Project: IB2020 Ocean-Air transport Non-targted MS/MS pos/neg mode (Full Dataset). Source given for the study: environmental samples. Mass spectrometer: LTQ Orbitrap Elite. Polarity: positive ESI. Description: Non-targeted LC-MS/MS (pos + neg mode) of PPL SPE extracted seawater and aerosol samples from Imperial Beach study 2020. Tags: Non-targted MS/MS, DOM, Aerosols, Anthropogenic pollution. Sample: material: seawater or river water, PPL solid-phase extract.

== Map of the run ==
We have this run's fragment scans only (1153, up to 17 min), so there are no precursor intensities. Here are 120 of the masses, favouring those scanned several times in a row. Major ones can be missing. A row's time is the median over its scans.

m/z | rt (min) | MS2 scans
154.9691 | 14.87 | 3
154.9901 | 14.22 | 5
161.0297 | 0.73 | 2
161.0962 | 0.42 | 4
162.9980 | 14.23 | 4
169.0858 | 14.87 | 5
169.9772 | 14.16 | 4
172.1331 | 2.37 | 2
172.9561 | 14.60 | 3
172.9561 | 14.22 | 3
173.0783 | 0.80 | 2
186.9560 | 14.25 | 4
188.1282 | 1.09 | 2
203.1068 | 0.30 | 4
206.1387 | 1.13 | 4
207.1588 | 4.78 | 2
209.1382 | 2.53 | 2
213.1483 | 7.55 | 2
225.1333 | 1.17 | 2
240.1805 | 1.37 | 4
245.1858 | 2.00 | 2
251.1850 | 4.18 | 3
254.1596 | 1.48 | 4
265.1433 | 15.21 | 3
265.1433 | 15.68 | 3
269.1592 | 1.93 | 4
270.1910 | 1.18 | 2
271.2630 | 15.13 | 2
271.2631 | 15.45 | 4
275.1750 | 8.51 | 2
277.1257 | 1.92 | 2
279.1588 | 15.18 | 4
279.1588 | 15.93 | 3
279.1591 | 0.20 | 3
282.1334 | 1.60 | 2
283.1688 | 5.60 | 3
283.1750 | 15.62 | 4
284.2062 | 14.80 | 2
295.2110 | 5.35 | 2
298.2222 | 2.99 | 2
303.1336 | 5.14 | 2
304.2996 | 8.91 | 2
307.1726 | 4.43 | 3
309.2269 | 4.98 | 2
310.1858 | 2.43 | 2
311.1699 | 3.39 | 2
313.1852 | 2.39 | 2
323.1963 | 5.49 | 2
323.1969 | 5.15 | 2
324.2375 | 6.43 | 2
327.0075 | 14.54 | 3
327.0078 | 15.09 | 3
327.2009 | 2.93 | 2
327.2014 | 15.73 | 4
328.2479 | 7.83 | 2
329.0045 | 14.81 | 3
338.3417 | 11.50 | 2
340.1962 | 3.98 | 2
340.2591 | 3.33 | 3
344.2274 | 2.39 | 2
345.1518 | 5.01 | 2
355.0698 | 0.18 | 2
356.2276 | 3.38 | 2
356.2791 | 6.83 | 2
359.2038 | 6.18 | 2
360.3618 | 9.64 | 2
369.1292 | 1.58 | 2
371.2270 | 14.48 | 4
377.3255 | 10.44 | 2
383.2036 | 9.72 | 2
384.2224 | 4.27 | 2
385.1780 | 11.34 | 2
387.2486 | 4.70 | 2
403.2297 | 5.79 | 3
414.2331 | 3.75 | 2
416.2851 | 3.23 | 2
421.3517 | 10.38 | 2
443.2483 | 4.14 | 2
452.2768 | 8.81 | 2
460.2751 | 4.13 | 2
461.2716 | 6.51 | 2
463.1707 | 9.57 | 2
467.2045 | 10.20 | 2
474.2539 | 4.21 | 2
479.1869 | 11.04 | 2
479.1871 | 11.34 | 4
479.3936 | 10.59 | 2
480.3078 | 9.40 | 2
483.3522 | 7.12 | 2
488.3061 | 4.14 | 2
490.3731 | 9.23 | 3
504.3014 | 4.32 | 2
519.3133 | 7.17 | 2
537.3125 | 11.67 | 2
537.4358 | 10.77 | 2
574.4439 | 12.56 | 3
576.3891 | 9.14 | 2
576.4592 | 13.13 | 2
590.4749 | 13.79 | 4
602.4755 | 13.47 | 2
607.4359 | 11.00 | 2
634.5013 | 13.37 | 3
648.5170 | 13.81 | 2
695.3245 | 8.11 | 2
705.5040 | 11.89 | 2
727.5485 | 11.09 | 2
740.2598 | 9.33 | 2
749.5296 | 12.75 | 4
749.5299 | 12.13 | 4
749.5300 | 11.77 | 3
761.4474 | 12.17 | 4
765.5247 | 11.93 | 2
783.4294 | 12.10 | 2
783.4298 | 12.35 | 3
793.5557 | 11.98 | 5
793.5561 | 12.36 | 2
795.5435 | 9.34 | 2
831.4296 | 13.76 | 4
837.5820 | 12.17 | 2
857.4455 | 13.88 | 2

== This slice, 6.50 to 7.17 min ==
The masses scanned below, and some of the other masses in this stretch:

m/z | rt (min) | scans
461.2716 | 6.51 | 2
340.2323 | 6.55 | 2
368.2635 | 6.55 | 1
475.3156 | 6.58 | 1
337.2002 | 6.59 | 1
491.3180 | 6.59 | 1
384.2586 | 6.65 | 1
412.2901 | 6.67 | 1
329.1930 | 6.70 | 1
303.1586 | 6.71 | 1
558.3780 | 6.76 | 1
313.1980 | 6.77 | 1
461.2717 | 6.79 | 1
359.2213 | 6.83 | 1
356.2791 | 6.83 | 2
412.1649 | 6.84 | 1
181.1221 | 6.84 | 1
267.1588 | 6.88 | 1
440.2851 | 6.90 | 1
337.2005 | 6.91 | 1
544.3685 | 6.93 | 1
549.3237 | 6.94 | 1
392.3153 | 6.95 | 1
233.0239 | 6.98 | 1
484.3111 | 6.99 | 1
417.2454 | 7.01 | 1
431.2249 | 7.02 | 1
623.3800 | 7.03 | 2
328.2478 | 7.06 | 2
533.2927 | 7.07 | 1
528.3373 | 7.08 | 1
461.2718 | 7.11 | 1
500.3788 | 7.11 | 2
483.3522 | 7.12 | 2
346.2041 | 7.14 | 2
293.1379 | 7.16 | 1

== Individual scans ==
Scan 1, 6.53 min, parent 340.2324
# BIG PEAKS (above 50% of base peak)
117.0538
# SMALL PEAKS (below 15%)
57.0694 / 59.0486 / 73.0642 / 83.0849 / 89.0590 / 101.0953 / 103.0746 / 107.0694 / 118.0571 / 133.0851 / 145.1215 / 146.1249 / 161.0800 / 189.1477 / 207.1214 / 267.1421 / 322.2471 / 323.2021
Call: Likely CCCCOCCOCCOCCOCCOCC(=O)OC (C15H30O7, [M+NH4]+).
Ranked candidates for C15H30O7 [M+NH4]+:
0.73 CCCCOCCOCCOCCOCCOCC(=O)OC
0.27 something else
Assigned peaks:
161.0800 = C7H13O4+ from *CCOCCOCC(=O)OC
145.1215 = C8H17O2+ from *CCOCCOCCCC
133.0851 = C6H13O3+
117.0538 = C5H9O3+ from *CCOCC(=O)OC
103.0746 = C5H11O2+
101.0953 = C6H13O+ from *CCOCCCC
89.0590 = C4H9O2+

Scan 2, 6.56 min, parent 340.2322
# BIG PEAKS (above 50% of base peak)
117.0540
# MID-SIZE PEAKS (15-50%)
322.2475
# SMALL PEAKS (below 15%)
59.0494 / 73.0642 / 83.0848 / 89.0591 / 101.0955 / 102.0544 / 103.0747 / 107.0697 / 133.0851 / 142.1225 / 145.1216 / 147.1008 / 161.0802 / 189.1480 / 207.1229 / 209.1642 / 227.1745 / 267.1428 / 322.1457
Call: Likely CCCCOCCOCCOCCOCCOCC(=O)OC (C15H30O7, [M+NH4]+).
Ranked candidates for C15H30O7 [M+NH4]+:
0.73 CCCCOCCOCCOCCOCCOCC(=O)OC
0.27 something else
Assigned peaks:
267.1428 = C11H23O7+ from *OCCOCCOCCOCCOCC(=O)OC
161.0802 = C7H13O4+ from *CCOCCOCC(=O)OC
145.1216 = C8H17O2+ from *CCOCCOCCCC
133.0851 = C6H13O3+
117.0540 = C5H9O3+ from *CCOCC(=O)OC
103.0747 = C5H11O2+
101.0955 = C6H13O+ from *CCOCCCC
89.0591 = C4H9O2+

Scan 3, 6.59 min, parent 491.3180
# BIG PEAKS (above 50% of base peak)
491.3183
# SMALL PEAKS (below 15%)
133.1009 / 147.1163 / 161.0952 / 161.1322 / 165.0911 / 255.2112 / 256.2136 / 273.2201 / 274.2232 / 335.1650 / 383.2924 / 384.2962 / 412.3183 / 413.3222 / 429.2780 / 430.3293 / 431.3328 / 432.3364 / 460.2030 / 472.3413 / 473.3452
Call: Composition C23H48NaO9+; not identified further. This ion alone may not settle the call.

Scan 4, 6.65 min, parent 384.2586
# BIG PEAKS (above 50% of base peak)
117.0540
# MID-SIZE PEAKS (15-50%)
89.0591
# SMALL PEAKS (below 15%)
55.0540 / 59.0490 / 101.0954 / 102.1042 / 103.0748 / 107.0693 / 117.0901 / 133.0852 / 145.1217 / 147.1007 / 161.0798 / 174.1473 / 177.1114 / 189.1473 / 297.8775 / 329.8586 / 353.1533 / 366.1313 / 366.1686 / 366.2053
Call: Ranked ion formulas (unconfirmed): C17H38NO8+ 0.63. Assuming C17H38NO8+: assigned ions: 161.0798 C7H13O4+, 145.1217 C8H17O2+, 133.0852 C6H13O3+, 117.0540 C5H9O3+, 101.0954 C6H13O+, 89.0591 C4H9O2+.

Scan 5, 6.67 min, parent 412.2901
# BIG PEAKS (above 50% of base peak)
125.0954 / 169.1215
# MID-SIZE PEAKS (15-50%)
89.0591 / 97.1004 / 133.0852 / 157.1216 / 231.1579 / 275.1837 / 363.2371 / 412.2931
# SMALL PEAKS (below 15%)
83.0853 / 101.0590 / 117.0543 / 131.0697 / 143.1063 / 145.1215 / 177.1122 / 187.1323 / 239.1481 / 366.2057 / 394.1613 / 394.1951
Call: Ion C19H42NO8+, likely [M+NH4]+ of C19H38O8; structure open. Class: Fatty Acyls.
Assigned peaks:
412.2931 = precursor
363.2371 = C18H35O7+
239.1481 = C10H23O6+
187.1323 = C10H19O3+
177.1122 = C8H17O4+
169.1215 = C10H17O2+
157.1216 = C9H17O2+
145.1215 = C8H17O2+
143.1063 = C8H15O2+
133.0852 = C6H13O3+
131.0697 = C6H11O3+
125.0954 = C8H13O+
117.0543 = C5H9O3+
101.0590 = C5H9O2+
97.1004 = C7H13+
89.0591 = C4H9O2+
83.0853 = C6H11+

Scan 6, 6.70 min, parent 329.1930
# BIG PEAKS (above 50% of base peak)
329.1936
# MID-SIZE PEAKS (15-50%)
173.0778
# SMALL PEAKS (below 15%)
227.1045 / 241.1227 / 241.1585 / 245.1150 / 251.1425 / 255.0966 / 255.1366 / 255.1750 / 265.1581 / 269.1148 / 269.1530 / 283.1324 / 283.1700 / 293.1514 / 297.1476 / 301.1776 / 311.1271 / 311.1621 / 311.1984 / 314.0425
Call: Ion formula probably C15H30NaO6+. This scan alone may not settle the call.

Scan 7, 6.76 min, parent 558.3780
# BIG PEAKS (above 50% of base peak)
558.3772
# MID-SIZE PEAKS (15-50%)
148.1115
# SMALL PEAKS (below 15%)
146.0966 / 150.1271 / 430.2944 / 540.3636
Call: Small ions: 150.1271 C10H16N+, 148.1115 C10H14N+.

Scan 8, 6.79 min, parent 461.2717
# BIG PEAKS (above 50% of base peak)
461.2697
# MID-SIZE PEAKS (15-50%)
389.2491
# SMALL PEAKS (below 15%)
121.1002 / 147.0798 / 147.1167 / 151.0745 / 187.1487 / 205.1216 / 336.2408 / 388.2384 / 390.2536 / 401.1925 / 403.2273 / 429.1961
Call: Ion formula probably C21H42NaO9+.
Assigned peaks:
461.2697 = precursor
389.2491 = C18H38NaO7+
151.0745 = C9H11O2+

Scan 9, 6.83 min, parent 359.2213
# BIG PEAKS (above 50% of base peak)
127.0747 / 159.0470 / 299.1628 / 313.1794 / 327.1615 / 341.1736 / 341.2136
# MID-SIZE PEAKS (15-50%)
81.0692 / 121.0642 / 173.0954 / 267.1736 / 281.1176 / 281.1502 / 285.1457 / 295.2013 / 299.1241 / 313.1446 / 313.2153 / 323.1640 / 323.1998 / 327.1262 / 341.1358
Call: Ion C22H31O4+, likely [M+H]+ of C22H30O4; structure open.
Assigned peaks:
323.1998 = C22H27O2+
313.2153 = C21H29O2+
313.1794 = C20H25O3+
299.1628 = C19H23O3+
267.1736 = C19H23O+
173.0954 = C12H13O+
127.0747 = C7H11O2+
121.0642 = C8H9O+
81.0692 = C6H9+

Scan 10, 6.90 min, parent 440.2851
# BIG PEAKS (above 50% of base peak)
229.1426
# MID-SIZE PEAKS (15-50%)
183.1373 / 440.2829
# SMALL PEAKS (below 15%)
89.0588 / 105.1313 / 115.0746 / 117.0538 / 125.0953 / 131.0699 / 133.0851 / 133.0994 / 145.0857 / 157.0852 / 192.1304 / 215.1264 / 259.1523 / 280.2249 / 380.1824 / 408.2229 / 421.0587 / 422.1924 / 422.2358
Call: Ion C20H42NO9+, likely [M+NH4]+ of C20H38O9; structure open.
Ranked candidates for C20H38O9 [M+NH4]+:
0.48 O=C(O)CCCCCCCCC(=O)OCCOCCOCCOCCOCCO
0.52 something else
Assigned peaks:
440.2829 = precursor
280.2249 = C17H30NO2+
229.1426 = C12H21O4+
215.1264 = C11H19O4+
183.1373 = C11H19O2+
145.0857 = C7H13O3+
133.0851 = C6H13O3+
131.0699 = C6H11O3+
89.0588 = C4H9O2+

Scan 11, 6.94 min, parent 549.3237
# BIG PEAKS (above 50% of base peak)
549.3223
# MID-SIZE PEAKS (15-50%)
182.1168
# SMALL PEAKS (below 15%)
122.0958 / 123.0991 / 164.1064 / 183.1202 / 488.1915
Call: Composition C25H50NaO11+; not identified further. This ion alone may not settle the call.

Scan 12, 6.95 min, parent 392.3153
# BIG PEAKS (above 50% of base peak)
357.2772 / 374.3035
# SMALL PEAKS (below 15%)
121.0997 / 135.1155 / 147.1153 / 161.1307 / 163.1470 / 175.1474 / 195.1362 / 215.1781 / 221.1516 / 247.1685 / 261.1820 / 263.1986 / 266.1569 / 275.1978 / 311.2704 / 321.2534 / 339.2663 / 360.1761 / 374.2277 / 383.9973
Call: Ion C24H42NO3+, likely [M+H]+ of C24H41NO3; structure open. Class: Steroids and steroid derivatives.
Ranked candidates for C24H41NO3 [M+H]+:
0.11 CC(CCC(=O)O)C1CCC2C3C(O)CC4CC(N)CCC4(C)C3CCC12C
0.08 CC(CCC(=O)O)C1CCC2C3CCC4CC(N)CCC4(C)C3CC(O)C12C
0.81 something else
Assigned peaks:
374.3035 = C24H40NO2+
357.2772 = C24H37O2+
339.2663 = C24H35O+
263.1986 = C17H27O2+
247.1685 = C16H23O2+
215.1781 = C16H23+
195.1362 = C12H19O2+
175.1474 = C13H19+
163.1470 = C12H19+
147.1153 = C11H15+
135.1155 = C10H15+
121.0997 = C9H13+

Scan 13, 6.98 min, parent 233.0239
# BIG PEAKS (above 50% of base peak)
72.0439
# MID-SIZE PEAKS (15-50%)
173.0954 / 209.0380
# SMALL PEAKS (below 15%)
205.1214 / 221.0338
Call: Diuron, CN(C)C(=O)Nc1ccc(Cl)c(Cl)c1; C9H10Cl2N2O, [M+H]+. No standard was run.
Ranked candidates for C9H10Cl2N2O [M+H]+:
0.94 Diuron, CN(C)C(=O)Nc1ccc(Cl)c(Cl)c1
0.06 something else
Assigned peaks:
72.0439 = C3H6NO+

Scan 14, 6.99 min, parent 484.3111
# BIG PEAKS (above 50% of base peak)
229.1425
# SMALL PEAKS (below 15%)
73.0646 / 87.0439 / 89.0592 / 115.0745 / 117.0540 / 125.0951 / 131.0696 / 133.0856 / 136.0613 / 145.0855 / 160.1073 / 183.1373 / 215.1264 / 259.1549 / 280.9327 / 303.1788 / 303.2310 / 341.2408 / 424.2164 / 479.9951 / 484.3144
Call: Ion C22H46NO10+, likely [M+NH4]+ of C22H42O10; structure open.
Ranked candidates for C22H42O10 [M+NH4]+:
0.20 bis[2-[2-(2-hydroxyethoxy)ethoxy]ethyl] decanedioate, O=C(CCCCCCCCC(=O)OCCOCCOCCO)OCCOCCOCCO
0.14 O=C(O)CCCCCCCCC(=O)OCCOCCOCCOCCOCCOCCO (in silico)
0.66 something else
Assigned peaks:
484.3144 = precursor
229.1425 = C12H21O4+
215.1264 = C11H19O4+
183.1373 = C11H19O2+
145.0855 = C7H13O3+
133.0856 = C6H13O3+
89.0592 = C4H9O2+

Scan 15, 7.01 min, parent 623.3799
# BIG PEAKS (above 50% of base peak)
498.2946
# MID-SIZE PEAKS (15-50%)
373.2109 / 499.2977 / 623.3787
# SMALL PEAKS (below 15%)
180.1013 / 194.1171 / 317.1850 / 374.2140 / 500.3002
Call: Ion formula probably C35H51N4O6+.
Assigned peaks:
623.3787 = precursor
498.2946 = C28H40N3O5+
373.2109 = C21H29N2O4+

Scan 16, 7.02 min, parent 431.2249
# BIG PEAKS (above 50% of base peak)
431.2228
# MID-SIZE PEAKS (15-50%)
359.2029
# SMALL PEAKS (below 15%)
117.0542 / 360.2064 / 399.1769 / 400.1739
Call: Ranked ion formulas (unconfirmed): C25H35O4S+ 0.52. If right, neutral C25H34O4S, [M+H]+. Assuming C25H35O4S+: fragment formulas: 359.2029 C22H31O2S+, 117.0542 C5H9O3+.

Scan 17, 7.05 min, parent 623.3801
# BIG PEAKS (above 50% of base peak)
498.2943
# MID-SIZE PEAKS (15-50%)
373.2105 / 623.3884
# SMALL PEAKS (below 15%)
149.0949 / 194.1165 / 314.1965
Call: Ranked ion formulas (unconfirmed): C35H51N4O6+ 0.09.

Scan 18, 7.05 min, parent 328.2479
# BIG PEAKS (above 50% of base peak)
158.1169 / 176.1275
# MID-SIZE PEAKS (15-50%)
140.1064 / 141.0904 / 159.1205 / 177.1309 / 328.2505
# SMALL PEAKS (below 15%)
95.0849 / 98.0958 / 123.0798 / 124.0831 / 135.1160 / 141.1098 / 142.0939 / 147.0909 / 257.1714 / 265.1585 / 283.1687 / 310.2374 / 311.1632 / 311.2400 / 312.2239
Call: [M+H]+ of C18H33NO4; a weak lead is CC(C)CC1NC(=O)CCCCCCCC(C)OC(=O)CC1O or something close to it.
Ranked candidates for C18H33NO4 [M+H]+:
0.13 CC(C)CC1NC(=O)CCCCCCCC(C)OC(=O)CC1O
0.87 something else
Assigned peaks:
328.2505 = precursor
176.1275 = C8H18NO3+
158.1169 = C8H16NO2+
141.0904 = C8H13O2+
140.1064 = C8H14NO+
123.0798 = C8H11O+
98.0958 = C6H12N+
95.0849 = C7H11+

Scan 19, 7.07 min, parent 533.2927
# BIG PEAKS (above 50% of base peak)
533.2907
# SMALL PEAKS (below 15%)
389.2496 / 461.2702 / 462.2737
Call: Ion C24H46NaO11+, likely [M+Na]+ of C24H46O11; structure open. This scan alone may not settle the call.
Assigned peaks:
533.2907 = precursor
461.2702 = C21H42NaO9+
389.2496 = C18H38NaO7+

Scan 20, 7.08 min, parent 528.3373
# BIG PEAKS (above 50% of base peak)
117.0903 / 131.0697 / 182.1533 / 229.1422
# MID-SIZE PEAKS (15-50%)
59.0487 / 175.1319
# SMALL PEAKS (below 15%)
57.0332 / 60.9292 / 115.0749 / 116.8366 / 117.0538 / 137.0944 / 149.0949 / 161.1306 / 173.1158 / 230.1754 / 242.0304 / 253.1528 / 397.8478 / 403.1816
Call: Elutes with scan 19, and the two masses fit one molecule, C24H46O11, as [M+Na]+ there and [M+NH4]+ here. So this ion is probably C24H50NO11+.
Assigned peaks:
229.1422 = C12H21O4+
182.1533 = C11H20NO+
175.1319 = C9H19O3+
173.1158 = C9H17O3+
149.0949 = C10H13O+
131.0697 = C6H11O3+
117.0903 = C6H13O2+
117.0538 = C5H9O3+
115.0749 = C6H11O2+
59.0487 = C3H7O+
57.0332 = C3H5O+

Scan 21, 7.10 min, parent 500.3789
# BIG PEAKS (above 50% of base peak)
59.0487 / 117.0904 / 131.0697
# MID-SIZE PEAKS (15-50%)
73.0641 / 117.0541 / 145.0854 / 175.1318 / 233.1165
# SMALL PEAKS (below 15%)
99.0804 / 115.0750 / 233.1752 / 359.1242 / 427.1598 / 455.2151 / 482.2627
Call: Likely PPG (8), CC(O)COC(C)COC(C)COC(C)COC(C)COC(C)COC(C)COC(C)CO (C24H50O9, [M+NH4]+). Class: Organooxygen compounds.
Ranked candidates for C24H50O9 [M+NH4]+:
0.75 PPG (8), CC(O)COC(C)COC(C)COC(C)COC(C)COC(C)COC(C)COC(C)CO
0.05 CC(O)COCC(C)OC(C)(C)OC(C)COCC(C)OC(C)(C)OC(C)COCC(C)O
0.20 something else
Assigned peaks:
233.1165 = C14H17O3+
175.1318 = C9H19O3+
145.0854 = C7H13O3+
131.0697 = C6H11O3+
117.0904 = C6H13O2+
117.0541 = C5H9O3+
115.0750 = C6H11O2+
99.0804 = C6H11O+
73.0641 = C4H9O+
59.0487 = C3H7O+

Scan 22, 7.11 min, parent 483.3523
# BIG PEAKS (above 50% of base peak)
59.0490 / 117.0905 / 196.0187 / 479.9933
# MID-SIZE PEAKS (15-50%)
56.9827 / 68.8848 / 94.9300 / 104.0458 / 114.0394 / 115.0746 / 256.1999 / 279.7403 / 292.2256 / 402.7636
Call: Likely PPG (8), CC(O)COC(C)COC(C)COC(C)COC(C)COC(C)COC(C)COC(C)CO (C24H50O9, [M+H]+).

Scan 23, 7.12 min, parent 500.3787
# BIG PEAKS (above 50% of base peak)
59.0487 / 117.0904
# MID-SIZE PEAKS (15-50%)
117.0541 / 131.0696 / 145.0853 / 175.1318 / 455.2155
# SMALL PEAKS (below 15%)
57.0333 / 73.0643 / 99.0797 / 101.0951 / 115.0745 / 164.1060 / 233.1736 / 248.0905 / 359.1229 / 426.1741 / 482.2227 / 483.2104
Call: Likely PPG (8), CC(O)COC(C)COC(C)COC(C)COC(C)COC(C)COC(C)COC(C)CO (C24H50O9, [M+NH4]+). Class: Organooxygen compounds.
Ranked candidates for C24H50O9 [M+NH4]+:
0.84 PPG (8), CC(O)COC(C)COC(C)COC(C)COC(C)COC(C)COC(C)COC(C)CO
0.16 something else
Assigned peaks:
233.1736 = C12H25O4+
175.1318 = C9H19O3+
164.1060 = C10H14NO+
145.0853 = C7H13O3+
131.0696 = C6H11O3+
117.0904 = C6H13O2+
117.0541 = C5H9O3+
115.0745 = C6H11O2+
101.0951 = C6H13O+
73.0643 = C4H9O+
59.0487 = C3H7O+
57.0333 = C3H5O+

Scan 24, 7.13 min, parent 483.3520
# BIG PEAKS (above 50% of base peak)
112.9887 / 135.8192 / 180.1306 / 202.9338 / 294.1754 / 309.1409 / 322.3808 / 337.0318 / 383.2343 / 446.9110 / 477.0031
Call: Ion formula probably C24H51O9+. This scan alone may not settle the call.

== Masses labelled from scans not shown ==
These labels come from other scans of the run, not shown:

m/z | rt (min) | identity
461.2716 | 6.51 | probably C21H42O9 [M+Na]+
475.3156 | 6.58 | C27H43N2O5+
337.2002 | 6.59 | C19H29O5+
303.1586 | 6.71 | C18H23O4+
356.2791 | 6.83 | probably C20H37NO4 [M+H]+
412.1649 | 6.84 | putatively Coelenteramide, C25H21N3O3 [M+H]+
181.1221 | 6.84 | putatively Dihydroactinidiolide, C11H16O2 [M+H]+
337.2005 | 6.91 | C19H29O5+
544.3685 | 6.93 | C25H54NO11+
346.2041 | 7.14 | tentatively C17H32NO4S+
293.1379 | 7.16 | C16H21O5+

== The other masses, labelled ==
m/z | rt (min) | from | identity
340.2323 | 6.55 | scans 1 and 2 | likely CCCCOCCOCCOCCOCCOCC(=O)OC, C15H30O7 [M+NH4]+, usually a lab contaminant
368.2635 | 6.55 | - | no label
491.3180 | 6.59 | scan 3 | probably C23H48NaO9+
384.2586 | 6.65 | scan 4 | no label
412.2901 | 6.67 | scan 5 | probably C19H38O8 [M+NH4]+
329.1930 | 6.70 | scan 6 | tentatively C15H30NaO6+
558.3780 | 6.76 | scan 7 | no label
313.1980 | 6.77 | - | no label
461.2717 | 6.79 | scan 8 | tentatively C21H42NaO9+
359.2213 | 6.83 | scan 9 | probably C22H30O4 [M+H]+
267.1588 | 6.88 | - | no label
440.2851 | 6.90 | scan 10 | probably C20H38O9 [M+NH4]+
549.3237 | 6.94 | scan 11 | probably C25H50NaO11+
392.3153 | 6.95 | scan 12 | probably C24H41NO3 [M+H]+
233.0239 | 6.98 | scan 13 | Diuron, C9H10Cl2N2O [M+H]+
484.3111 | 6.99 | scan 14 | probably C22H42O10 [M+NH4]+
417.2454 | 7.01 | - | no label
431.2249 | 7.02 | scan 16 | no label
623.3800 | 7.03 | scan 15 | tentatively C35H51N4O6+
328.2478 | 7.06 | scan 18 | tentatively CC(C)CC1NC(=O)CCCCCCCC(C)OC(=O)CC1O or an isomer, C18H33NO4 [M+H]+
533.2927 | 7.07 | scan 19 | probably C24H46O11 [M+Na]+
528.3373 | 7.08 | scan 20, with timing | probably [M+NH4]+ of the molecule that gives 533.2927 (C24H46O11)
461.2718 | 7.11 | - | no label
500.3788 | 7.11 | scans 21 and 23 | likely PPG (8), C24H50O9 [M+NH4]+, usually a lab contaminant
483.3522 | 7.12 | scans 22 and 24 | likely PPG (8), C24H50O9 [M+H]+, usually a lab contaminant

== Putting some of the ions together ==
- At 7.07 min, 2 masses probably come from one molecule, C24H46O11: 533.2927 [M+Na]+ and 528.3373 [M+NH4]+.